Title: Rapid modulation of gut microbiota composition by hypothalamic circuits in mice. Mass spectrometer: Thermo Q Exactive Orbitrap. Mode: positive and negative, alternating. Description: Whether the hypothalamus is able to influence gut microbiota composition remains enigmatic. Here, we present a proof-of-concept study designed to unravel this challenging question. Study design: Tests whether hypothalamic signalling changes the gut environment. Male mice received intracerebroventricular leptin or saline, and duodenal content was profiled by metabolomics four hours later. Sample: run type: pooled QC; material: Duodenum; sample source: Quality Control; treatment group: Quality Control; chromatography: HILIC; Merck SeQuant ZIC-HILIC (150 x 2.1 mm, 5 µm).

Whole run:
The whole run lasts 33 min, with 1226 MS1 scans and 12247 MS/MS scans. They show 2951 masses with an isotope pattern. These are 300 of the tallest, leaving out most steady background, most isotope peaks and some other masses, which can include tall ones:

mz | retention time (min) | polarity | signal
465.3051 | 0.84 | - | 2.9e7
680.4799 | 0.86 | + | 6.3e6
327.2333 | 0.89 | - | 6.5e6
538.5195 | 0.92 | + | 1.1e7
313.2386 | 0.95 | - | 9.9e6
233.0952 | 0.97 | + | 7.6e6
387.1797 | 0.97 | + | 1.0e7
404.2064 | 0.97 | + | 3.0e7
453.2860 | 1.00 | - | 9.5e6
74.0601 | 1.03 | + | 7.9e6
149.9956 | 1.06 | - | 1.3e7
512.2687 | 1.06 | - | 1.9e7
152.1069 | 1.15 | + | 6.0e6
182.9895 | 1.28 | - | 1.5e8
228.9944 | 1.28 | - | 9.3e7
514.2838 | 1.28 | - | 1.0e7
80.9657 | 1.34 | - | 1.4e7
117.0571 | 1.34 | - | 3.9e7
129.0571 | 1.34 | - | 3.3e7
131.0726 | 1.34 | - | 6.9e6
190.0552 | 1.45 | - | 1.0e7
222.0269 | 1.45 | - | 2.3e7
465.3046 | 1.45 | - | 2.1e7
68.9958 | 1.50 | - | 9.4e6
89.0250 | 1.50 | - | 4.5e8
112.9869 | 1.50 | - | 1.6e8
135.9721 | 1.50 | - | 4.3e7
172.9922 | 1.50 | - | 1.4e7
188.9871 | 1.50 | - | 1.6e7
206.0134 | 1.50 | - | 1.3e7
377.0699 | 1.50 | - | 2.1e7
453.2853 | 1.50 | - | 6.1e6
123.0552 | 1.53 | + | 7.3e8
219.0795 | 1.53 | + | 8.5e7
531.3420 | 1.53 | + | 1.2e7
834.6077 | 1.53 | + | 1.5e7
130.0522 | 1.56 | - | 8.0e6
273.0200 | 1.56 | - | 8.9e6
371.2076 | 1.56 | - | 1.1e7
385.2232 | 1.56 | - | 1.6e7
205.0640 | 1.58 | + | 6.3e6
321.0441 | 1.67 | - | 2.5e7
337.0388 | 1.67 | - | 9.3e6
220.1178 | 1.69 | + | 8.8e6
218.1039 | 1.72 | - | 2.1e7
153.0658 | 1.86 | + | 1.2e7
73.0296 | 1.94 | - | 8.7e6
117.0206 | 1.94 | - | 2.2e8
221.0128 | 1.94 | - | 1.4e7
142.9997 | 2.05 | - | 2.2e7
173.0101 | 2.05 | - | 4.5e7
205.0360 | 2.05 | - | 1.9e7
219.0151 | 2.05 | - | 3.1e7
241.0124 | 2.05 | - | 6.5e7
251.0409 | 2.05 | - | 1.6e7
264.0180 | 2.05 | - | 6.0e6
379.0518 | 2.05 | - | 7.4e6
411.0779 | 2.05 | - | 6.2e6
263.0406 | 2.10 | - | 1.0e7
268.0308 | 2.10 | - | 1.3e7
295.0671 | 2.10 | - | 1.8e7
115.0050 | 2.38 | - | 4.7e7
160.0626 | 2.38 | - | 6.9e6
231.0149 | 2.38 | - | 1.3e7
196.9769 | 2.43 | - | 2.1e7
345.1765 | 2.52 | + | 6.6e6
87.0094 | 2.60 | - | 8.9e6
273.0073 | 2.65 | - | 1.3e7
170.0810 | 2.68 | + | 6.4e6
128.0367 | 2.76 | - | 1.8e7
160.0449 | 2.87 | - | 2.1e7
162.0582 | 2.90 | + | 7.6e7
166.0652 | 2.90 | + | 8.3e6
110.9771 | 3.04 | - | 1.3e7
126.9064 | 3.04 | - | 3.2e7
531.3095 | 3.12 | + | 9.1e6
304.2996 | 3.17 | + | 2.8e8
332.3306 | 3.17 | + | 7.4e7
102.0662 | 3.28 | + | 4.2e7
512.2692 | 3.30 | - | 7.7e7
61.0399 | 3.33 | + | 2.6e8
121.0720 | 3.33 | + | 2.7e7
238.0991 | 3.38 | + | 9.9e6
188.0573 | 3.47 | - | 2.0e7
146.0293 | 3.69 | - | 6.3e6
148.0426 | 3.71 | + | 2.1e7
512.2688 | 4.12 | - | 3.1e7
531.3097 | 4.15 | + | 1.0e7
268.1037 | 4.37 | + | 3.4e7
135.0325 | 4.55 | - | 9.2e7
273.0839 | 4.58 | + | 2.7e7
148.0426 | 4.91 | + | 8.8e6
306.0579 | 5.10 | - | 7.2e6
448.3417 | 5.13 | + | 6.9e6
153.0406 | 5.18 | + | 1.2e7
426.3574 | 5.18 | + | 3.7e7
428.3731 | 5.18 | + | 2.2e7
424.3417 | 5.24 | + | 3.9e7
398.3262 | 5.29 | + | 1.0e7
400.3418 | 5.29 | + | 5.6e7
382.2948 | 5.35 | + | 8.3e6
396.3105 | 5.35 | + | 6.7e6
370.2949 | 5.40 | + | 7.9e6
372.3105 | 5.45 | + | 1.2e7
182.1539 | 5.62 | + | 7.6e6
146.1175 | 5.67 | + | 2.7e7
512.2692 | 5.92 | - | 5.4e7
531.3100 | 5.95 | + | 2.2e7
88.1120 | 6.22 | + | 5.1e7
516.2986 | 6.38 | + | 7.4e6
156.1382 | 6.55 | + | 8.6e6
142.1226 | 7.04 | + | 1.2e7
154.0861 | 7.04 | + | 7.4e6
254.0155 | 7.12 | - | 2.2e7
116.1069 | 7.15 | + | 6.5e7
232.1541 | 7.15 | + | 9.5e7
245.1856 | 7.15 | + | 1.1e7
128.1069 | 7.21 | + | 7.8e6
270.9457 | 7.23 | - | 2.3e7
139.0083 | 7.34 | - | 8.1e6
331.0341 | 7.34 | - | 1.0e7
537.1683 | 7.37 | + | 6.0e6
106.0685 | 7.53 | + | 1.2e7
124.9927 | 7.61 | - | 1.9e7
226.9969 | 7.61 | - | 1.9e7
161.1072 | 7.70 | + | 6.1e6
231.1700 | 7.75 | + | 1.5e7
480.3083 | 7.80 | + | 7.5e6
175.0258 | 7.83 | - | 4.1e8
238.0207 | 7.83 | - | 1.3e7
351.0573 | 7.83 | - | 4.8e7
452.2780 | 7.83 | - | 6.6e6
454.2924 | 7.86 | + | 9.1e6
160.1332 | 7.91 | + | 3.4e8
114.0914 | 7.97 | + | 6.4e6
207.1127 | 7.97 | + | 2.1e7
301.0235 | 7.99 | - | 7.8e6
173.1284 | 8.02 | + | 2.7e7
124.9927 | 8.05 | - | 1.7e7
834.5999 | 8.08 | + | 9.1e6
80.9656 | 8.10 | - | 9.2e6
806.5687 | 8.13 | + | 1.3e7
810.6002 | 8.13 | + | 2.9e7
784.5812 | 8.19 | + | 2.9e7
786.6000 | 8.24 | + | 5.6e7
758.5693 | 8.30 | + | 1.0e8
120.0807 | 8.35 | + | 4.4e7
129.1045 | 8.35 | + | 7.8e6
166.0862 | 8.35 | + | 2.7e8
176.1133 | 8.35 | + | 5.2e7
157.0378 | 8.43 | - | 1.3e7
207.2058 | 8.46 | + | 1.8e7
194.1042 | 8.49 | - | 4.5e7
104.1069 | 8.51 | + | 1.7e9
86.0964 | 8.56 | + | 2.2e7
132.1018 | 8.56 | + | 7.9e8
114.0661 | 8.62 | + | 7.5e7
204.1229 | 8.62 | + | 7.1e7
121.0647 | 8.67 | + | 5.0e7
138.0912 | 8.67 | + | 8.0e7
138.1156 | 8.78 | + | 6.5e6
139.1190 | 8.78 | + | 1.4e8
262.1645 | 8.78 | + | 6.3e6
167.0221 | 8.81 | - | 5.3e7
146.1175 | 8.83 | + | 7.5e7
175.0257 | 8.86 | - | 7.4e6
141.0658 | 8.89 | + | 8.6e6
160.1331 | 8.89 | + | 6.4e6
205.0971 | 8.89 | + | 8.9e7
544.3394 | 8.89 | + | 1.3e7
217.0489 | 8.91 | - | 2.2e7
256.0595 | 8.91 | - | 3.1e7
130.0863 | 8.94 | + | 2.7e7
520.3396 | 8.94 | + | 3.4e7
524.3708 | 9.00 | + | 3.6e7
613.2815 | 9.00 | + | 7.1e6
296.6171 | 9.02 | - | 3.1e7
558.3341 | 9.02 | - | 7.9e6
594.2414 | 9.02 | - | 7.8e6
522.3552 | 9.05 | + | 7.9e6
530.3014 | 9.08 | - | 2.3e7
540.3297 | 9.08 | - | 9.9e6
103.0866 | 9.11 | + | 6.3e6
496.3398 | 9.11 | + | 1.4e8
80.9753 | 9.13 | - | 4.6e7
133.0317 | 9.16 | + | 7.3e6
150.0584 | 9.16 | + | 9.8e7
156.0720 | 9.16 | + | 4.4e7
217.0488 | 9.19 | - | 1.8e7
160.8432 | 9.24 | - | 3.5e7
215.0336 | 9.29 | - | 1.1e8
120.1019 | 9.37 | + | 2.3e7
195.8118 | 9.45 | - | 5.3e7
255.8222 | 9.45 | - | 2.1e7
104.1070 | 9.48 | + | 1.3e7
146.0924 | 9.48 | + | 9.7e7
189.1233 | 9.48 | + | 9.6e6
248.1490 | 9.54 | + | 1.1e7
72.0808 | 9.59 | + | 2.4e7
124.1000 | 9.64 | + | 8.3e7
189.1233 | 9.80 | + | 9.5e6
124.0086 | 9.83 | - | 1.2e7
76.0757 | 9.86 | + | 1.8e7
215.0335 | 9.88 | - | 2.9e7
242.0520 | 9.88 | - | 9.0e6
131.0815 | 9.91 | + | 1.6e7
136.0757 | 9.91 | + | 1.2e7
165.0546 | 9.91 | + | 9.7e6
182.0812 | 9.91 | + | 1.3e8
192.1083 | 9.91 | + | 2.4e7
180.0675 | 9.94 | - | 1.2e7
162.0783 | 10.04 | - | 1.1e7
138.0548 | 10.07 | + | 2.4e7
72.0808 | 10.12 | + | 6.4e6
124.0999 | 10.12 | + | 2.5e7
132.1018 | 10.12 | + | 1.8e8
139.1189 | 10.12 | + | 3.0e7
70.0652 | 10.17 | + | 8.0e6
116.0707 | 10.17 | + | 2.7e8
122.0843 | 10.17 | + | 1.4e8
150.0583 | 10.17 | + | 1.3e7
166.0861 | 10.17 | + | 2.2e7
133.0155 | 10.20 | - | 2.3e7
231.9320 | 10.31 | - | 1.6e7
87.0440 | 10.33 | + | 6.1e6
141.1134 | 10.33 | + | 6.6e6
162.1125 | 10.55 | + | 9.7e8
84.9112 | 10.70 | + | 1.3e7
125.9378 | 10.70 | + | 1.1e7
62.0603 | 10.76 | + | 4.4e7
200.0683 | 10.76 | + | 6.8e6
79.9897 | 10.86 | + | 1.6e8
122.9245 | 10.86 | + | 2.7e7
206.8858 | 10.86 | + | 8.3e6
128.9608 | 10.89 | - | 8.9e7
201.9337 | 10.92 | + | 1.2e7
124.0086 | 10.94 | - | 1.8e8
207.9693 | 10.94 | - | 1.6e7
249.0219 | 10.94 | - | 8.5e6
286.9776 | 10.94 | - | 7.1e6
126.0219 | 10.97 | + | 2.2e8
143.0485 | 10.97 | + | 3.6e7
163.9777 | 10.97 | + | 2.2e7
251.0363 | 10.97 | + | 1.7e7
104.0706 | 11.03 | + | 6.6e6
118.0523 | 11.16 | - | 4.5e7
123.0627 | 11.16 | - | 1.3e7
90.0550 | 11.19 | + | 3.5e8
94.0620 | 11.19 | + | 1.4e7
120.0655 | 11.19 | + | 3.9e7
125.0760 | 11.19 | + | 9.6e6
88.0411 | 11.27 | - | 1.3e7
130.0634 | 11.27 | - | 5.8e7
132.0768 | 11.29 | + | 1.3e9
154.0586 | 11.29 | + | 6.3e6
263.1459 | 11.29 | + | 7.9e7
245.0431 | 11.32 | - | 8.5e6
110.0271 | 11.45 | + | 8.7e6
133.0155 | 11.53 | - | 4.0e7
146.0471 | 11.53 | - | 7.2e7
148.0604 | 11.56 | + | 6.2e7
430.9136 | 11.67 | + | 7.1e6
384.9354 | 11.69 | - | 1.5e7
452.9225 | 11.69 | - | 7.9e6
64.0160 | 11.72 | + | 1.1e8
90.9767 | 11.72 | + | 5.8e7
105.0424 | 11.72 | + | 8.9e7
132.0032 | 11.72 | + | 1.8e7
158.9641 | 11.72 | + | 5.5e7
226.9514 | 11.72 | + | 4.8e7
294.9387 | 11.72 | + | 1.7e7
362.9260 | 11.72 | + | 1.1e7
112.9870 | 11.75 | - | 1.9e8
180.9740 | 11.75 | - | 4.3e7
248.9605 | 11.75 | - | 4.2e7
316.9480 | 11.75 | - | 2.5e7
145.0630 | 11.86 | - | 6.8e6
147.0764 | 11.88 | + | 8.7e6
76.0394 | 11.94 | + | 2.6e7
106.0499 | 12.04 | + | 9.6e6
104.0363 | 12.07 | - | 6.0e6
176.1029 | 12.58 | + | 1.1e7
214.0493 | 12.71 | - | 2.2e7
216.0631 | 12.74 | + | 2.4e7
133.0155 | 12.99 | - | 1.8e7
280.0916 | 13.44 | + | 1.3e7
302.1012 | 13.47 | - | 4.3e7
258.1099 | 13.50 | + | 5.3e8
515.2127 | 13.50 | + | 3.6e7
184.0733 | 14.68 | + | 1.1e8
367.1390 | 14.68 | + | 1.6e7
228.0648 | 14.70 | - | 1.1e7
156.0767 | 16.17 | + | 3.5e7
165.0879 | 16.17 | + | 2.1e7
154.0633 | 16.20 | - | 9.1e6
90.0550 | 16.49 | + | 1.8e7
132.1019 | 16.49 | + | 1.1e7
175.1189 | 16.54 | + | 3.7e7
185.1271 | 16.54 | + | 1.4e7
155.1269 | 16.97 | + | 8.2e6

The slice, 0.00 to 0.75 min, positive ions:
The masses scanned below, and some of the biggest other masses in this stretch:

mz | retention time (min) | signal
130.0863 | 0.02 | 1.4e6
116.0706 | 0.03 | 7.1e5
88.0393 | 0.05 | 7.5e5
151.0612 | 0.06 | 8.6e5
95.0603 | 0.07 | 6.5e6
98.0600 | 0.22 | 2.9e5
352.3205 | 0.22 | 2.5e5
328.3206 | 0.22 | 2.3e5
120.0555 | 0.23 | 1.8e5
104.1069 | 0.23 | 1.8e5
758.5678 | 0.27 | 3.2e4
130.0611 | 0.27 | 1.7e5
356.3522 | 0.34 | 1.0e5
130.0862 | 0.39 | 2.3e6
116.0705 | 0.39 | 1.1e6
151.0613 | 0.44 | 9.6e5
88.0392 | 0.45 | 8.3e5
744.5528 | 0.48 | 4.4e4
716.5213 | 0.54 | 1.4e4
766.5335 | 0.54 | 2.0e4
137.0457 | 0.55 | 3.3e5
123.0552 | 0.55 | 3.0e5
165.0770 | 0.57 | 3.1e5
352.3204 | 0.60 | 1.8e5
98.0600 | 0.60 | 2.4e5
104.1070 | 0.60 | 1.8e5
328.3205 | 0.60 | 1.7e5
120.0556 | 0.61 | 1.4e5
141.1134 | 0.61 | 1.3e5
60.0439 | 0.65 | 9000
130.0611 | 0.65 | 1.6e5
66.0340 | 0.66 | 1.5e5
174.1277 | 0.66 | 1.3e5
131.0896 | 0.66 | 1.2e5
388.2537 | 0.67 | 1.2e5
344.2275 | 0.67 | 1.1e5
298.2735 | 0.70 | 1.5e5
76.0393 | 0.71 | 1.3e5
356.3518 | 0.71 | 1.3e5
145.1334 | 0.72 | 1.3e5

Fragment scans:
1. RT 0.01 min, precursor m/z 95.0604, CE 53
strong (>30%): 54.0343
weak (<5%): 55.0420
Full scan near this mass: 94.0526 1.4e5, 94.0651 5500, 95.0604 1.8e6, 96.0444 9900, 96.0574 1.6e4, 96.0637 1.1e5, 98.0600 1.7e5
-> The ion is C5H7N2+.
Fragment ions: 54.0343 = C3H4N+ (loss of C2H3N)

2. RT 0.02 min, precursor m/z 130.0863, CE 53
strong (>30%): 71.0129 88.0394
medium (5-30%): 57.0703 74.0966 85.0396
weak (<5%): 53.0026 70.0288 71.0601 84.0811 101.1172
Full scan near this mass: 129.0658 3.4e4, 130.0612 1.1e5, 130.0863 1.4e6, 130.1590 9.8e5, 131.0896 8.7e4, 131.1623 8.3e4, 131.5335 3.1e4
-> Ion C6H12NO2+, likely [M+H]+ of C6H11NO2; structure open.
Ranked candidates for C6H11NO2 [M+H]+: CC(C)NC(=O)C=CO (in silico) 9%; 3-propoxyprop-2-enamide, CCCOC=CC(N)=O 3%; 3-hydroxy-N-propylprop-2-enamide, CCCNC(=O)C=CO 3%; none of these 85%
Fragment ions: 88.0394 = C3H6NO2+ (loss of C3H6); 74.0966 = C4H12N+ (loss of C2O2); 71.0129 = C3H3O2+ (loss of C3H9N); 57.0703 = C4H9+ (loss of C2H3NO2)

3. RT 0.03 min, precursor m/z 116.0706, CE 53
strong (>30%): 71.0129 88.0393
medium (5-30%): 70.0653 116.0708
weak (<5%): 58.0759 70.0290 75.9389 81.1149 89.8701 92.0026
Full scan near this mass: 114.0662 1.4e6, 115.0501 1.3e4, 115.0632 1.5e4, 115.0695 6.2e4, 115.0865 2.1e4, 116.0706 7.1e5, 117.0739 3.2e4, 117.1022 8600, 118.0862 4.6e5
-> Ion C5H10NO2+, likely [M+H]+ of C5H9NO2; structure open.
Fragment ions: 116.0708 = C5H10NO2+ (precursor); 88.0393 = C3H6NO2+ (loss of C2H4); 71.0129 = C3H3O2+ (loss of C2H7N); 70.0653 = C4H8N+ (loss of CH2O2); 70.0290 = C3H4NO+ (loss of C2H6O)

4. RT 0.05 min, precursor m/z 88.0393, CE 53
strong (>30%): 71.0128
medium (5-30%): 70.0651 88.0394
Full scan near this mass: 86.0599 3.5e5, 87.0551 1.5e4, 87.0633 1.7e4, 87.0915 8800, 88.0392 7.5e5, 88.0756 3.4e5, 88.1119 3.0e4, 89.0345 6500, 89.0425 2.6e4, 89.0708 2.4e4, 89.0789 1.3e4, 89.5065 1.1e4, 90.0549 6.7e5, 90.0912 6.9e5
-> The ion is C3H6NO2+.
Fragment ions: 88.0394 = C3H6NO2+ (precursor); 71.0128 = C3H3O2+ (loss of NH3)

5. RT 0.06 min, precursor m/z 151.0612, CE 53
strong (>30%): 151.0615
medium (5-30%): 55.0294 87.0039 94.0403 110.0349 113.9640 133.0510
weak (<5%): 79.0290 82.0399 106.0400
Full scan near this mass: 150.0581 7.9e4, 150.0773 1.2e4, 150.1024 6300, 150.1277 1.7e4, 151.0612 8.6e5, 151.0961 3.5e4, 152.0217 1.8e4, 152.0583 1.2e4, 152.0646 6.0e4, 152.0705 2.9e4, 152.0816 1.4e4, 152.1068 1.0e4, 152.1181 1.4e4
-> The ion is C6H7N4O+. Class: Imidazopyrimidines.
Fragment ions: 151.0615 = C6H7N4O+ (precursor); 133.0510 = C6H5N4+ (loss of H2O); 110.0349 = C4H4N3O+ (loss of C2H3N); 106.0400 = C5H4N3+ (loss of CH3NO); 94.0403 = C4H4N3+ (loss of C2H3NO); 82.0399 = C3H4N3+ (loss of C3H3NO); 79.0290 = C4H3N2+ (loss of C2H4N2O); 55.0294 = C2H3N2+ (loss of C4H4N2O)

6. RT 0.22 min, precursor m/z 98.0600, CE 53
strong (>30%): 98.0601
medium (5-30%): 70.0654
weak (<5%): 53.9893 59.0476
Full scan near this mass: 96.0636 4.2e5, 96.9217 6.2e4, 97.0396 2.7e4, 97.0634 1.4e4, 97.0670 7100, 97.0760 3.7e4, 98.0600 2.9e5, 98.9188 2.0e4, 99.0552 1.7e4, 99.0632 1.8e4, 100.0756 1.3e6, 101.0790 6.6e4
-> The ion is C5H8NO+.
Ranked candidates: Proline, O=C(O)C1CCCN1 as [M+H-H2O]+ 11%; 3-prop-2-enylaziridin-2-one, C=CCC1NC1=O as [M+H]+ 4%; none of these 85%
Fragment ions: 98.0601 = C5H8NO+ (precursor); 70.0654 = C4H8N+ (loss of CO)

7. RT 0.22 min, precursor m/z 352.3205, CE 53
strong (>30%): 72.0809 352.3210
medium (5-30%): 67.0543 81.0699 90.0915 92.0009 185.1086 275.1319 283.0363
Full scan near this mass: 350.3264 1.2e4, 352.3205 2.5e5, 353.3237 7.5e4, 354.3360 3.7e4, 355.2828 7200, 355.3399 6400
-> Ion C22H42NO2+, likely [M+H]+ of C22H41NO2; structure open. Class: Fatty Acyls.
Ranked candidates for C22H41NO2 [M+H]+: 2-(dimethylamino)ethyl (9Z,12Z)-octadeca-9,12-dienoate, CCCCCC=CCC=CCCCCCCCC(=O)OCCN(C)C 25%; CCCCCC=CCC=CCCCCCCCC(=O)OC(C)N(C)C (in silico) 7%; none of these 68%
Fragment ions: 352.3210 = C22H42NO2+ (precursor); 90.0915 = C4H12NO+; 81.0699 = C6H9+; 72.0809 = C4H10N+; 67.0543 = C5H7+

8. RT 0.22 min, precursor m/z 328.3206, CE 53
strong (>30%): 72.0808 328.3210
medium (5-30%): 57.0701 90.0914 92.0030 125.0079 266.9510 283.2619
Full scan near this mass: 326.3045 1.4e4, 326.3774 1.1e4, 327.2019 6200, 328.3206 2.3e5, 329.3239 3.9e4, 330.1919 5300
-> Ion C20H42NO2+, likely [M+H]+ of C20H41NO2; structure open.
Ranked candidates for C20H41NO2 [M+H]+: 2-(dimethylamino)ethyl hexadecanoate, CCCCCCCCCCCCCCCC(=O)OCCN(C)C 16%; 1-(dimethylamino)ethyl hexadecanoate, CCCCCCCCCCCCCCCC(=O)OC(C)N(C)C 9%; none of these 75%
Fragment ions: 328.3210 = C20H42NO2+ (precursor); 90.0914 = C4H12NO+; 72.0808 = C4H10N+; 57.0701 = C4H9+

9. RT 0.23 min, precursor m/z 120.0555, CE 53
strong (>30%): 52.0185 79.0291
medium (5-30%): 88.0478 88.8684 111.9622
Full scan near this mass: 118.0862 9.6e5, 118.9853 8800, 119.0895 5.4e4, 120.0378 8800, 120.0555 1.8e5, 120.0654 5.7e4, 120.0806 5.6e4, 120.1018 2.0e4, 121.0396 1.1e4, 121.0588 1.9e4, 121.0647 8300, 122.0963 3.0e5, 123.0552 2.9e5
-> The ion is C6H6N3+.
Fragment ions: 79.0291 = C4H3N2+ (loss of C2H3N); 52.0185 = C3H2N+ (loss of C3H4N2)

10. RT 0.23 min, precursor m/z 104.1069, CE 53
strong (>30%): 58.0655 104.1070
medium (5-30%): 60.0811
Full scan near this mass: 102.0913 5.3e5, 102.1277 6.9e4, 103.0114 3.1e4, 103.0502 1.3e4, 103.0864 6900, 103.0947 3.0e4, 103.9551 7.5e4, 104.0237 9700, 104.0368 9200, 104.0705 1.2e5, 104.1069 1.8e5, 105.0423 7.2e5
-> The ion is C5H14NO+. Class: Organonitrogen compounds.
Fragment ions: 104.1070 = C5H14NO+ (precursor); 60.0811 = C3H10N+ (loss of C2H4O); 58.0655 = C3H8N+ (loss of C2H6O)

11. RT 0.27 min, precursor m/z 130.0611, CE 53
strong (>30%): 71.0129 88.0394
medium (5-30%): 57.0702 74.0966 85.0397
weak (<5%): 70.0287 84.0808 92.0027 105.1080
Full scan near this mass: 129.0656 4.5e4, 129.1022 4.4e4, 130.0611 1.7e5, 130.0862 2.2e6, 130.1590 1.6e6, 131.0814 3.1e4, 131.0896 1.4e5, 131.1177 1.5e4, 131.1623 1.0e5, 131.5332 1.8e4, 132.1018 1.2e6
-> Ion C4H8N3O2+, likely [M+H]+ of C4H7N3O2; structure open.
Fragment ions: 88.0394 = C3H6NO2+ (loss of CH2N2); 85.0397 = C3H5N2O+ (loss of CH3NO); 71.0129 = C3H3O2+ (loss of CH5N3)

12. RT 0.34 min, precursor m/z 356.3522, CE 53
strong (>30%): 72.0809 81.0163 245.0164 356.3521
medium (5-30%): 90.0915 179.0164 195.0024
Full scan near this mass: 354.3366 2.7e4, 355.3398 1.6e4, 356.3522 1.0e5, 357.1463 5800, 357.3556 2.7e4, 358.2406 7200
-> The ion is C22H46NO2+.
Ranked candidates: 2-(dimethylamino)ethyl octadecanoate, CCCCCCCCCCCCCCCCCC(=O)OCCN(C)C as [M+H]+ 9%; 2-hexadecyl-4,4-dimethylmorpholin-4-ium-2-ol, CCCCCCCCCCCCCCCCC1(O)C[N+](C)(C)CCO1 as [M]+ 4%; 4-aminobutyl octadecanoate, CCCCCCCCCCCCCCCCCC(=O)OCCCCN as [M+H]+ 4%; none of these 83%
Fragment ions: 356.3521 = C22H46NO2+ (precursor); 90.0915 = C4H12NO+; 72.0809 = C4H10N+

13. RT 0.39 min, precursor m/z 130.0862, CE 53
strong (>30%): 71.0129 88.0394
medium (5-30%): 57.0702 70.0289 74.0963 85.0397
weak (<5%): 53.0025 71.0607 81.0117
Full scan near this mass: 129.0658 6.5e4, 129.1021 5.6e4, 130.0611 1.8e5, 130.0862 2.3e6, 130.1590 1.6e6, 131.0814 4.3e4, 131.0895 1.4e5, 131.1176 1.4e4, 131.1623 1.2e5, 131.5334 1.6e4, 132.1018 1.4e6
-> The ion is C6H12NO2+.
Fragment ions: 88.0394 = C3H6NO2+ (loss of C3H6); 74.0963 = C4H12N+ (loss of C2O2); 71.0129 = C3H3O2+ (loss of C3H9N); 70.0289 = C3H4NO+ (loss of C3H8O); 57.0702 = C4H9+ (loss of C2H3NO2)

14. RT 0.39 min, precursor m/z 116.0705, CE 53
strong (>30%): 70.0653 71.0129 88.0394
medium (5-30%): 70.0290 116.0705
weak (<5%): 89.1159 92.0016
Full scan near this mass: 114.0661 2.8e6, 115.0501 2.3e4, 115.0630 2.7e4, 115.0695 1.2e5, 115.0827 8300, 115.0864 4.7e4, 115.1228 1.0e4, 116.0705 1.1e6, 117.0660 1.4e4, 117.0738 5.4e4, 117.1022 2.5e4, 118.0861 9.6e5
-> Ion C5H10NO2+, likely [M+H]+ of C5H9NO2; structure open.
Fragment ions: 116.0705 = C5H10NO2+ (precursor); 88.0394 = C3H6NO2+ (loss of C2H4); 71.0129 = C3H3O2+ (loss of C2H7N); 70.0653 = C4H8N+ (loss of CH2O2); 70.0290 = C3H4NO+ (loss of C2H6O)

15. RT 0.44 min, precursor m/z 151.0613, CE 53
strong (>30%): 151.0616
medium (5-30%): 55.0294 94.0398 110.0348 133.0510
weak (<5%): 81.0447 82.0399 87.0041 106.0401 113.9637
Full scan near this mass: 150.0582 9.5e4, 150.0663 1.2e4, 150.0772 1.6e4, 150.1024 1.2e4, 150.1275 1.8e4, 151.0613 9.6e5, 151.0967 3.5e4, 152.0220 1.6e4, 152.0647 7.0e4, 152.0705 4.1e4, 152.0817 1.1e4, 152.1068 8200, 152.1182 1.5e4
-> Level 3: related to the [M+H]+ ion of Hypoxanthine, O=c1[nH]cnc2[nH]cnc12, with +CH2 (+14.0157 Da). (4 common, 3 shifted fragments) Formula C6H6N4O, [M+H]+. The formula is firmer than the structure.
Fragment ions: 151.0616 = C6H7N4O+ (precursor); 133.0510 = C6H5N4+ (loss of H2O); 110.0348 = C4H4N3O+ (loss of C2H3N); 106.0401 = C5H4N3+ (loss of CH3NO); 94.0398 = C4H4N3+ (loss of C2H3NO); 82.0399 = C3H4N3+ (loss of C3H3NO); 81.0447 = C4H5N2+ (loss of C2H2N2O); 55.0294 = C2H3N2+ (loss of C4H4N2O)

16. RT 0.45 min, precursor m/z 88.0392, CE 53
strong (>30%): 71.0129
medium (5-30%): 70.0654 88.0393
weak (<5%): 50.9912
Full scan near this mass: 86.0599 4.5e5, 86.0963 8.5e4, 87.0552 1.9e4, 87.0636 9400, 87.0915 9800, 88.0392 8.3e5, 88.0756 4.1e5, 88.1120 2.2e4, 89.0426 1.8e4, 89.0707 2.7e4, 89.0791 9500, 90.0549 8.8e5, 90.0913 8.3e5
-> The ion is C3H6NO2+.
Fragment ions: 88.0393 = C3H6NO2+ (precursor); 71.0129 = C3H3O2+ (loss of NH3)

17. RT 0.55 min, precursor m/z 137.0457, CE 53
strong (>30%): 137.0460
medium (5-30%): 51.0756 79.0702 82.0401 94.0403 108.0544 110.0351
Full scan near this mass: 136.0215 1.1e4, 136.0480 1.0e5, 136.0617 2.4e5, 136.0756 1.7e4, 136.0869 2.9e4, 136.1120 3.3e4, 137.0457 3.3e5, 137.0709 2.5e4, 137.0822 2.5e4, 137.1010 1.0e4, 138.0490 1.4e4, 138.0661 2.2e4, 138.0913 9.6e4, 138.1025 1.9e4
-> Ion C5H5N4O+, likely [M+H]+ of C5H4N4O; structure open.
Ranked candidates for C5H4N4O [M+H]+: Hypoxanthine, Oc1ncnc2nc[nH]c12 47%; 1,6-dihydropurin-2-one, O=C1N=C2N=CN=C2CN1 8%; 1,8-dihydropurin-6-one, O=c1[nH]cnc2c1=NCN=2 6%; none of these 39%
Fragment ions: 137.0460 = C5H5N4O+ (precursor); 110.0351 = C4H4N3O+ (loss of HCN); 94.0403 = C4H4N3+ (loss of HNCO); 82.0401 = C3H4N3+ (loss of C2HNO)

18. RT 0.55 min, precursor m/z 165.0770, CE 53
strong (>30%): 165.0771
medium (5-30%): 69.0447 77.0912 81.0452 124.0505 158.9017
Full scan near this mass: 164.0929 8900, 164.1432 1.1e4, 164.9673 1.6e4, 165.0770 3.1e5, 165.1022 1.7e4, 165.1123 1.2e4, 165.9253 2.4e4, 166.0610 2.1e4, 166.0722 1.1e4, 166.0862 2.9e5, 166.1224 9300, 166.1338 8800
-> The ion is C7H9N4O+.
Fragment ions: 165.0771 = C7H9N4O+ (precursor); 124.0505 = C5H6N3O+ (loss of C2H3N); 81.0452 = C4H5N2+ (loss of C3H4N2O); 69.0447 = C3H5N2+ (loss of C4H4N2O)

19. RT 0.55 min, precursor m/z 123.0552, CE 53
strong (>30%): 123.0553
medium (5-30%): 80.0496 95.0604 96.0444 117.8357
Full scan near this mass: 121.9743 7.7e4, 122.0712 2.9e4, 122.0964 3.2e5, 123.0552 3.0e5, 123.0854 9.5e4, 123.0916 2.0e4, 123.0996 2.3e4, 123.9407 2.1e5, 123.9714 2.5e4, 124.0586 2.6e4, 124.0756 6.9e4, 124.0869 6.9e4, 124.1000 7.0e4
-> Ion C6H7N2O+, likely [M+H]+ of C6H6N2O; structure open.
Ranked candidates: Nicotinamide, NC(=O)c1cccnc1 as [M+H]+ 34%; Isonicotinamide, NC(=O)c1ccncc1 as [M+H]+ 11%; gaboxadol, Oc1noc2c1CCNC2 as [M+H-H2O]+ 3%; none of these 52%
Fragment ions: 123.0553 = C6H7N2O+ (precursor); 96.0444 = C5H6NO+ (loss of HCN); 95.0604 = C5H7N2+ (loss of CO); 80.0496 = C5H6N+ (loss of HNCO)

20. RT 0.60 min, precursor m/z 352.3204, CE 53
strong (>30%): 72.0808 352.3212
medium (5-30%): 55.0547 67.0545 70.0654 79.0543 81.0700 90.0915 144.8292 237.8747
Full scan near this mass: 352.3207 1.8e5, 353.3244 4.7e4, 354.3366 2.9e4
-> [M+H]+ of C22H41NO2; a weak lead is 2-(dimethylamino)ethyl (9Z,12Z)-octadeca-9,12-dienoate, CCCCCC=CCC=CCCCCCCCC(=O)OCCN(C)C or something close to it.
Fragment ions: 352.3212 = C22H42NO2+ (precursor); 90.0915 = C4H12NO+; 81.0700 = C6H9+; 79.0543 = C6H7+; 72.0808 = C4H10N+; 70.0654 = C4H8N+; 67.0545 = C5H7+; 55.0547 = C4H7+

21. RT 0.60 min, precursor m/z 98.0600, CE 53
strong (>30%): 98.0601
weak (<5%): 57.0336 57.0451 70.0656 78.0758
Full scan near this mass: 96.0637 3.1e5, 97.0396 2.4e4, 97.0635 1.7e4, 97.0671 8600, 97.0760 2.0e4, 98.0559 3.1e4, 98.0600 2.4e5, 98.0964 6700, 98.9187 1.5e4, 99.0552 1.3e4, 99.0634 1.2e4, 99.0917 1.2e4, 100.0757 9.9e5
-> The ion is C5H8NO+.
Fragment ions: 98.0601 = C5H8NO+ (precursor); 70.0656 = C4H8N+ (loss of CO); 57.0336 = C3H5O+ (loss of C2H3N)

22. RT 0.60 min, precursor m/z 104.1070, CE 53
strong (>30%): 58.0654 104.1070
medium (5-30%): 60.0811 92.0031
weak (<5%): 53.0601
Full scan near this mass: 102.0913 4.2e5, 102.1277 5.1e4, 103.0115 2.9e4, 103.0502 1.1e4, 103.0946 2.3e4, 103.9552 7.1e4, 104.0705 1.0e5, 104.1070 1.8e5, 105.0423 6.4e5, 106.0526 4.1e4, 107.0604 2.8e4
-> The ion is C5H14NO+. Class: Organonitrogen compounds.
Fragment ions: 104.1070 = C5H14NO+ (precursor); 60.0811 = C3H10N+ (loss of C2H4O); 58.0654 = C3H8N+ (loss of C2H6O)

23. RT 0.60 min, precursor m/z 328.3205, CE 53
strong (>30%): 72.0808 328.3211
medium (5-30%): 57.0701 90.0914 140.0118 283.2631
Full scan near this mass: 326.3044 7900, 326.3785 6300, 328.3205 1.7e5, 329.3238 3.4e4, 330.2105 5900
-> Ion C20H42NO2+, likely [M+H]+ of C20H41NO2; structure open. Class: Fatty Acyls.
Ranked candidates for C20H41NO2 [M+H]+: 1-(dimethylamino)ethyl hexadecanoate, CCCCCCCCCCCCCCCC(=O)OC(C)N(C)C 21%; 2-(dimethylamino)ethyl hexadecanoate, CCCCCCCCCCCCCCCC(=O)OCCN(C)C 10%; none of these 69%
Fragment ions: 328.3211 = C20H42NO2+ (precursor); 283.2631 = C18H35O2+ (loss of C2H7N); 90.0914 = C4H12NO+; 72.0808 = C4H10N+; 57.0701 = C4H9+

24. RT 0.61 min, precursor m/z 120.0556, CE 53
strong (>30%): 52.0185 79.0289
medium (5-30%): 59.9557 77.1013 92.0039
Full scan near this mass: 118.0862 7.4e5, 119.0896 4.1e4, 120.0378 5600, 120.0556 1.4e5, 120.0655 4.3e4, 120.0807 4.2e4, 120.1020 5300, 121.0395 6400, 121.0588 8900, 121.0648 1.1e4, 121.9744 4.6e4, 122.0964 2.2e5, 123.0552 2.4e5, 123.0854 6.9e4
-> The ion is C6H6N3+.
Fragment ions: 79.0289 = C4H3N2+ (loss of C2H3N); 52.0185 = C3H2N+ (loss of C3H4N2)

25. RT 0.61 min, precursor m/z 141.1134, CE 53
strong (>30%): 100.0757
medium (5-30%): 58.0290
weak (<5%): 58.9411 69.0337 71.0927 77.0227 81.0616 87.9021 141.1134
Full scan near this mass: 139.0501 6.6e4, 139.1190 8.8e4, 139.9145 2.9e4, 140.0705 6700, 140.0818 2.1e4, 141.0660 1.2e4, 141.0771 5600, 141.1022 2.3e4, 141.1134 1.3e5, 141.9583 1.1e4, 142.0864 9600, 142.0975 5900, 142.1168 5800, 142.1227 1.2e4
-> Ion formula probably C6H13N4+. A better scan would help confirm this.

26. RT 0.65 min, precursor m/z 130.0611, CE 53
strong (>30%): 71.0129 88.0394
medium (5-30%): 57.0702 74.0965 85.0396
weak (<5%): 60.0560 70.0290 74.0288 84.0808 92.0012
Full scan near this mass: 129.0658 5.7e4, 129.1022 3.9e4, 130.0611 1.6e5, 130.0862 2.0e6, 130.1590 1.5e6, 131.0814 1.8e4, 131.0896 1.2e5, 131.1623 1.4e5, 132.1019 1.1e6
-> Ion C4H8N3O2+, likely [M+H]+ of C4H7N3O2; structure open.
Fragment ions: 88.0394 = C3H6NO2+ (loss of CH2N2); 85.0396 = C3H5N2O+ (loss of CH3NO); 71.0129 = C3H3O2+ (loss of CH5N3)

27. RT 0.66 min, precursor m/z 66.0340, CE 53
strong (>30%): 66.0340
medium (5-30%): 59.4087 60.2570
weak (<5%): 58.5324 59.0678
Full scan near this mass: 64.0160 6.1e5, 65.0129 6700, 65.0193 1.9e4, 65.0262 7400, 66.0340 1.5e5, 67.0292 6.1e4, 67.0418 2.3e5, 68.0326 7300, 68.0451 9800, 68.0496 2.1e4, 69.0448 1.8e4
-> The ion is C4H4N+. Possibly formed in the source.

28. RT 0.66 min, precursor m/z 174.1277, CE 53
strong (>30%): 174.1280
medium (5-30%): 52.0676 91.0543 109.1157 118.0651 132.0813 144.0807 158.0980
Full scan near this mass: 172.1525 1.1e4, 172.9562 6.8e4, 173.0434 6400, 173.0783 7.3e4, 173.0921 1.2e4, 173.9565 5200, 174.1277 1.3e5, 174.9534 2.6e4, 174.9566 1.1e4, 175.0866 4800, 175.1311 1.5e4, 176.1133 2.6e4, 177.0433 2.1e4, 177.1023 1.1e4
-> Ion C12H16N+, likely [M+H]+ of C12H15N; structure open.
Ranked candidates for C12H15N [M+H]+: 2,2,4-Trimethyl-1,2-dihydroquinoline, CC1=CC(C)(C)Nc2ccccc21 49%; none of these 51%
Fragment ions: 174.1280 = C12H16N+ (precursor); 144.0807 = C10H10N+ (loss of C2H6); 132.0813 = C9H10N+ (loss of C3H6); 118.0651 = C8H8N+ (loss of C4H8); 91.0543 = C7H7+ (loss of C5H9N)

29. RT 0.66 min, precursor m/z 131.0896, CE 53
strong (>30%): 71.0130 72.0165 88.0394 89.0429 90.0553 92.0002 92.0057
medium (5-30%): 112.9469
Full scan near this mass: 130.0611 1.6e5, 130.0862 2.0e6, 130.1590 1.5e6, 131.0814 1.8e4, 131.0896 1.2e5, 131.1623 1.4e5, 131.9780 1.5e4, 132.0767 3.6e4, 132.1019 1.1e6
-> The ion is C6H12NO2+. The selected precursor is its M+1 isotope peak. The spectrum may be mixed.

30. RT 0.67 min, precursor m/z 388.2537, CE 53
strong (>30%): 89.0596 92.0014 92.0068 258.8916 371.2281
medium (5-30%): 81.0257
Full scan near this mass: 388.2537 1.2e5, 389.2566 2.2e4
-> Ion formula probably C16H38NO9+. A better scan would help confirm this. Much of the strong signal is not assigned to this ion.

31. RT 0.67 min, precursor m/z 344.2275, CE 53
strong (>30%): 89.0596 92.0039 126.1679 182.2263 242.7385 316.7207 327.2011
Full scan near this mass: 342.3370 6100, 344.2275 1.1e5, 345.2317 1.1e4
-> The ion is C14H34NO8+. A better scan would help confirm this. Much of the strong signal is not assigned to this ion.

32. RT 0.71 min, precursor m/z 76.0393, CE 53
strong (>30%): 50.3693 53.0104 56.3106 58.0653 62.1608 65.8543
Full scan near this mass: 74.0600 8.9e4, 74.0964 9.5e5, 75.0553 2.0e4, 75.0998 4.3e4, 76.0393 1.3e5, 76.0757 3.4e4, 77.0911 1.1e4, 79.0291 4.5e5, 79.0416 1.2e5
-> Ion formula probably C2H6NO2+. A better scan would help confirm this. Much of the strong signal is not assigned to this ion.

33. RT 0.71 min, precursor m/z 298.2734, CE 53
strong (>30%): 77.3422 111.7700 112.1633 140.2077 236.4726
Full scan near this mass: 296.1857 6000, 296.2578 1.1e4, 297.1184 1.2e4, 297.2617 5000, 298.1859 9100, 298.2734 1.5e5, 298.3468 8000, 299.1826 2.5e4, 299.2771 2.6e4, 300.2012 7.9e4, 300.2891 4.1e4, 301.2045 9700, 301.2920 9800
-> Ion formula probably C18H36NO2+. A better scan would help confirm this. Much of the strong signal is not assigned to this ion.

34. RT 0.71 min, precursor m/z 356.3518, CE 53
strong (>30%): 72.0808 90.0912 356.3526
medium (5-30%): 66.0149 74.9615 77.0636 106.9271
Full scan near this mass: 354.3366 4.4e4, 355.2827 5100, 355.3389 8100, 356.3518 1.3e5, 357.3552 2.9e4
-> The ion is C22H46NO2+.
Ranked candidates for C22H45NO2 [M+H]+: N-(4-hydroxybutyl)octadecanamide, CCCCCCCCCCCCCCCCCC(=O)NCCCCO 8%; 2-(dimethylamino)ethyl octadecanoate, CCCCCCCCCCCCCCCCCC(=O)OCCN(C)C 4%; 4-aminobutyl octadecanoate, CCCCCCCCCCCCCCCCCC(=O)OCCCCN 4%; none of these 84%
Fragment ions: 356.3526 = C22H46NO2+ (precursor); 90.0912 = C4H12NO+; 72.0808 = C4H10N+

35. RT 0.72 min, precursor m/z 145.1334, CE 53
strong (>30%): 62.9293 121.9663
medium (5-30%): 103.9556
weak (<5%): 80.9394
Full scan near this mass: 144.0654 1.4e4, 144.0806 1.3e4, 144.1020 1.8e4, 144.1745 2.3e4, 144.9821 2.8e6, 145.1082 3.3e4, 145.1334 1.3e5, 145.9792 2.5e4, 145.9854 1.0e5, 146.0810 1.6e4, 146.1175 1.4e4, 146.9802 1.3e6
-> The ion is C7H17N2O+. Another ion of the same compound would help confirm this. Much of the strong signal is not assigned to this ion. The spectrum may be mixed.

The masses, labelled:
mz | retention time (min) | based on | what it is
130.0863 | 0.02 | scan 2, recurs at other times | probably C6H11NO2 [M+H]+ (perhaps background, or a peak's tail)
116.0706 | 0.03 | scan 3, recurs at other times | probably C5H9NO2 [M+H]+ (perhaps background, or a peak's tail)
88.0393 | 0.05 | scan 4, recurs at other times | C3H6NO2+ (perhaps background, or a peak's tail)
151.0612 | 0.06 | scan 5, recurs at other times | C6H7N4O+ (perhaps background, or a peak's tail)
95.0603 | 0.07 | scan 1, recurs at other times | C5H7N2+ (perhaps background, or a peak's tail)
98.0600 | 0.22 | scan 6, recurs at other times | C5H8NO+ (perhaps background, or a peak's tail)
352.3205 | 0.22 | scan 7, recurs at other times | probably C22H41NO2 [M+H]+ (perhaps background, or a peak's tail)
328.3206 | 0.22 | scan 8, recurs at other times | probably C20H41NO2 [M+H]+ (perhaps background, or a peak's tail)
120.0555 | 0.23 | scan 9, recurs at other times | C6H6N3+ (perhaps background, or a peak's tail)
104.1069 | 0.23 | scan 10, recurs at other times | C5H14NO+ (perhaps background, or a peak's tail)
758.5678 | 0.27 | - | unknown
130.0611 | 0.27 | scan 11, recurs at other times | probably C4H7N3O2 [M+H]+ (perhaps background, or a peak's tail)
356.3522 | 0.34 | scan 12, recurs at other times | C22H46NO2+ (perhaps background, or a peak's tail)
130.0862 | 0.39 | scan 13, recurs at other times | C6H12NO2+ (perhaps background, or a peak's tail)
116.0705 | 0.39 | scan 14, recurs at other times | probably C5H9NO2 [M+H]+ (perhaps background, or a peak's tail)
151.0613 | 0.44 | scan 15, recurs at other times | probably C6H6N4O [M+H]+ (perhaps background, or a peak's tail)
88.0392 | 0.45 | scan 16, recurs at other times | C3H6NO2+ (perhaps background, or a peak's tail)
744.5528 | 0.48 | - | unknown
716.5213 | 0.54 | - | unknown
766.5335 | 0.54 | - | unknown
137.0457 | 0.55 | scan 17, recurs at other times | probably C5H4N4O [M+H]+ (perhaps background, or a peak's tail)
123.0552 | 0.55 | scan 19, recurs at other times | probably C6H6N2O [M+H]+ (perhaps background, or a peak's tail)
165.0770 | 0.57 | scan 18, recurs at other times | C7H9N4O+ (perhaps background, or a peak's tail)
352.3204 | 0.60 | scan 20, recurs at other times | tentatively 2-(dimethylamino)ethyl (9Z,12Z)-octadeca-9,12-dienoate or an isomer, C22H41NO2 [M+H]+ (perhaps background, or a peak's tail)
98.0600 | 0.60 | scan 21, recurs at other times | C5H8NO+ (perhaps background, or a peak's tail)
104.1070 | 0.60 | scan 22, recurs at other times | C5H14NO+ (perhaps background, or a peak's tail)
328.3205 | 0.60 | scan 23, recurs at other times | probably C20H41NO2 [M+H]+ (perhaps background, or a peak's tail)
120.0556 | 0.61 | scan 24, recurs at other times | C6H6N3+ (perhaps background, or a peak's tail)
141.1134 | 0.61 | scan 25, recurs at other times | tentatively C6H13N4+ (perhaps background, or a peak's tail)
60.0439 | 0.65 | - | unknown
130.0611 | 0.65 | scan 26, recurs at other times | probably C4H7N3O2 [M+H]+ (perhaps background, or a peak's tail)
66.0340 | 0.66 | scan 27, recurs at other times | probably C4H4N+ (perhaps background, or a peak's tail)
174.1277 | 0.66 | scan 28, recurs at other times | probably C12H15N [M+H]+ (perhaps background, or a peak's tail)
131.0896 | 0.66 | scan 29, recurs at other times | perhaps an isotope peak of C6H12NO2+ (perhaps background, or a peak's tail)
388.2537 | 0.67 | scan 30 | tentatively C16H38NO9+ (the spectrum may be mixed)
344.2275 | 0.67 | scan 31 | probably C14H34NO8+ (the spectrum may be mixed)
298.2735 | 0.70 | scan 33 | tentatively C18H36NO2+ (the spectrum may be mixed)
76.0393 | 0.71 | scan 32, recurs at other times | tentatively C2H6NO2+ (the spectrum may be mixed) (perhaps background, or a peak's tail)
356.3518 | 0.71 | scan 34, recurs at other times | C22H46NO2+ (perhaps background, or a peak's tail)
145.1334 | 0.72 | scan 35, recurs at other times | probably C7H17N2O+ (the spectrum may be mixed) (perhaps background, or a peak's tail)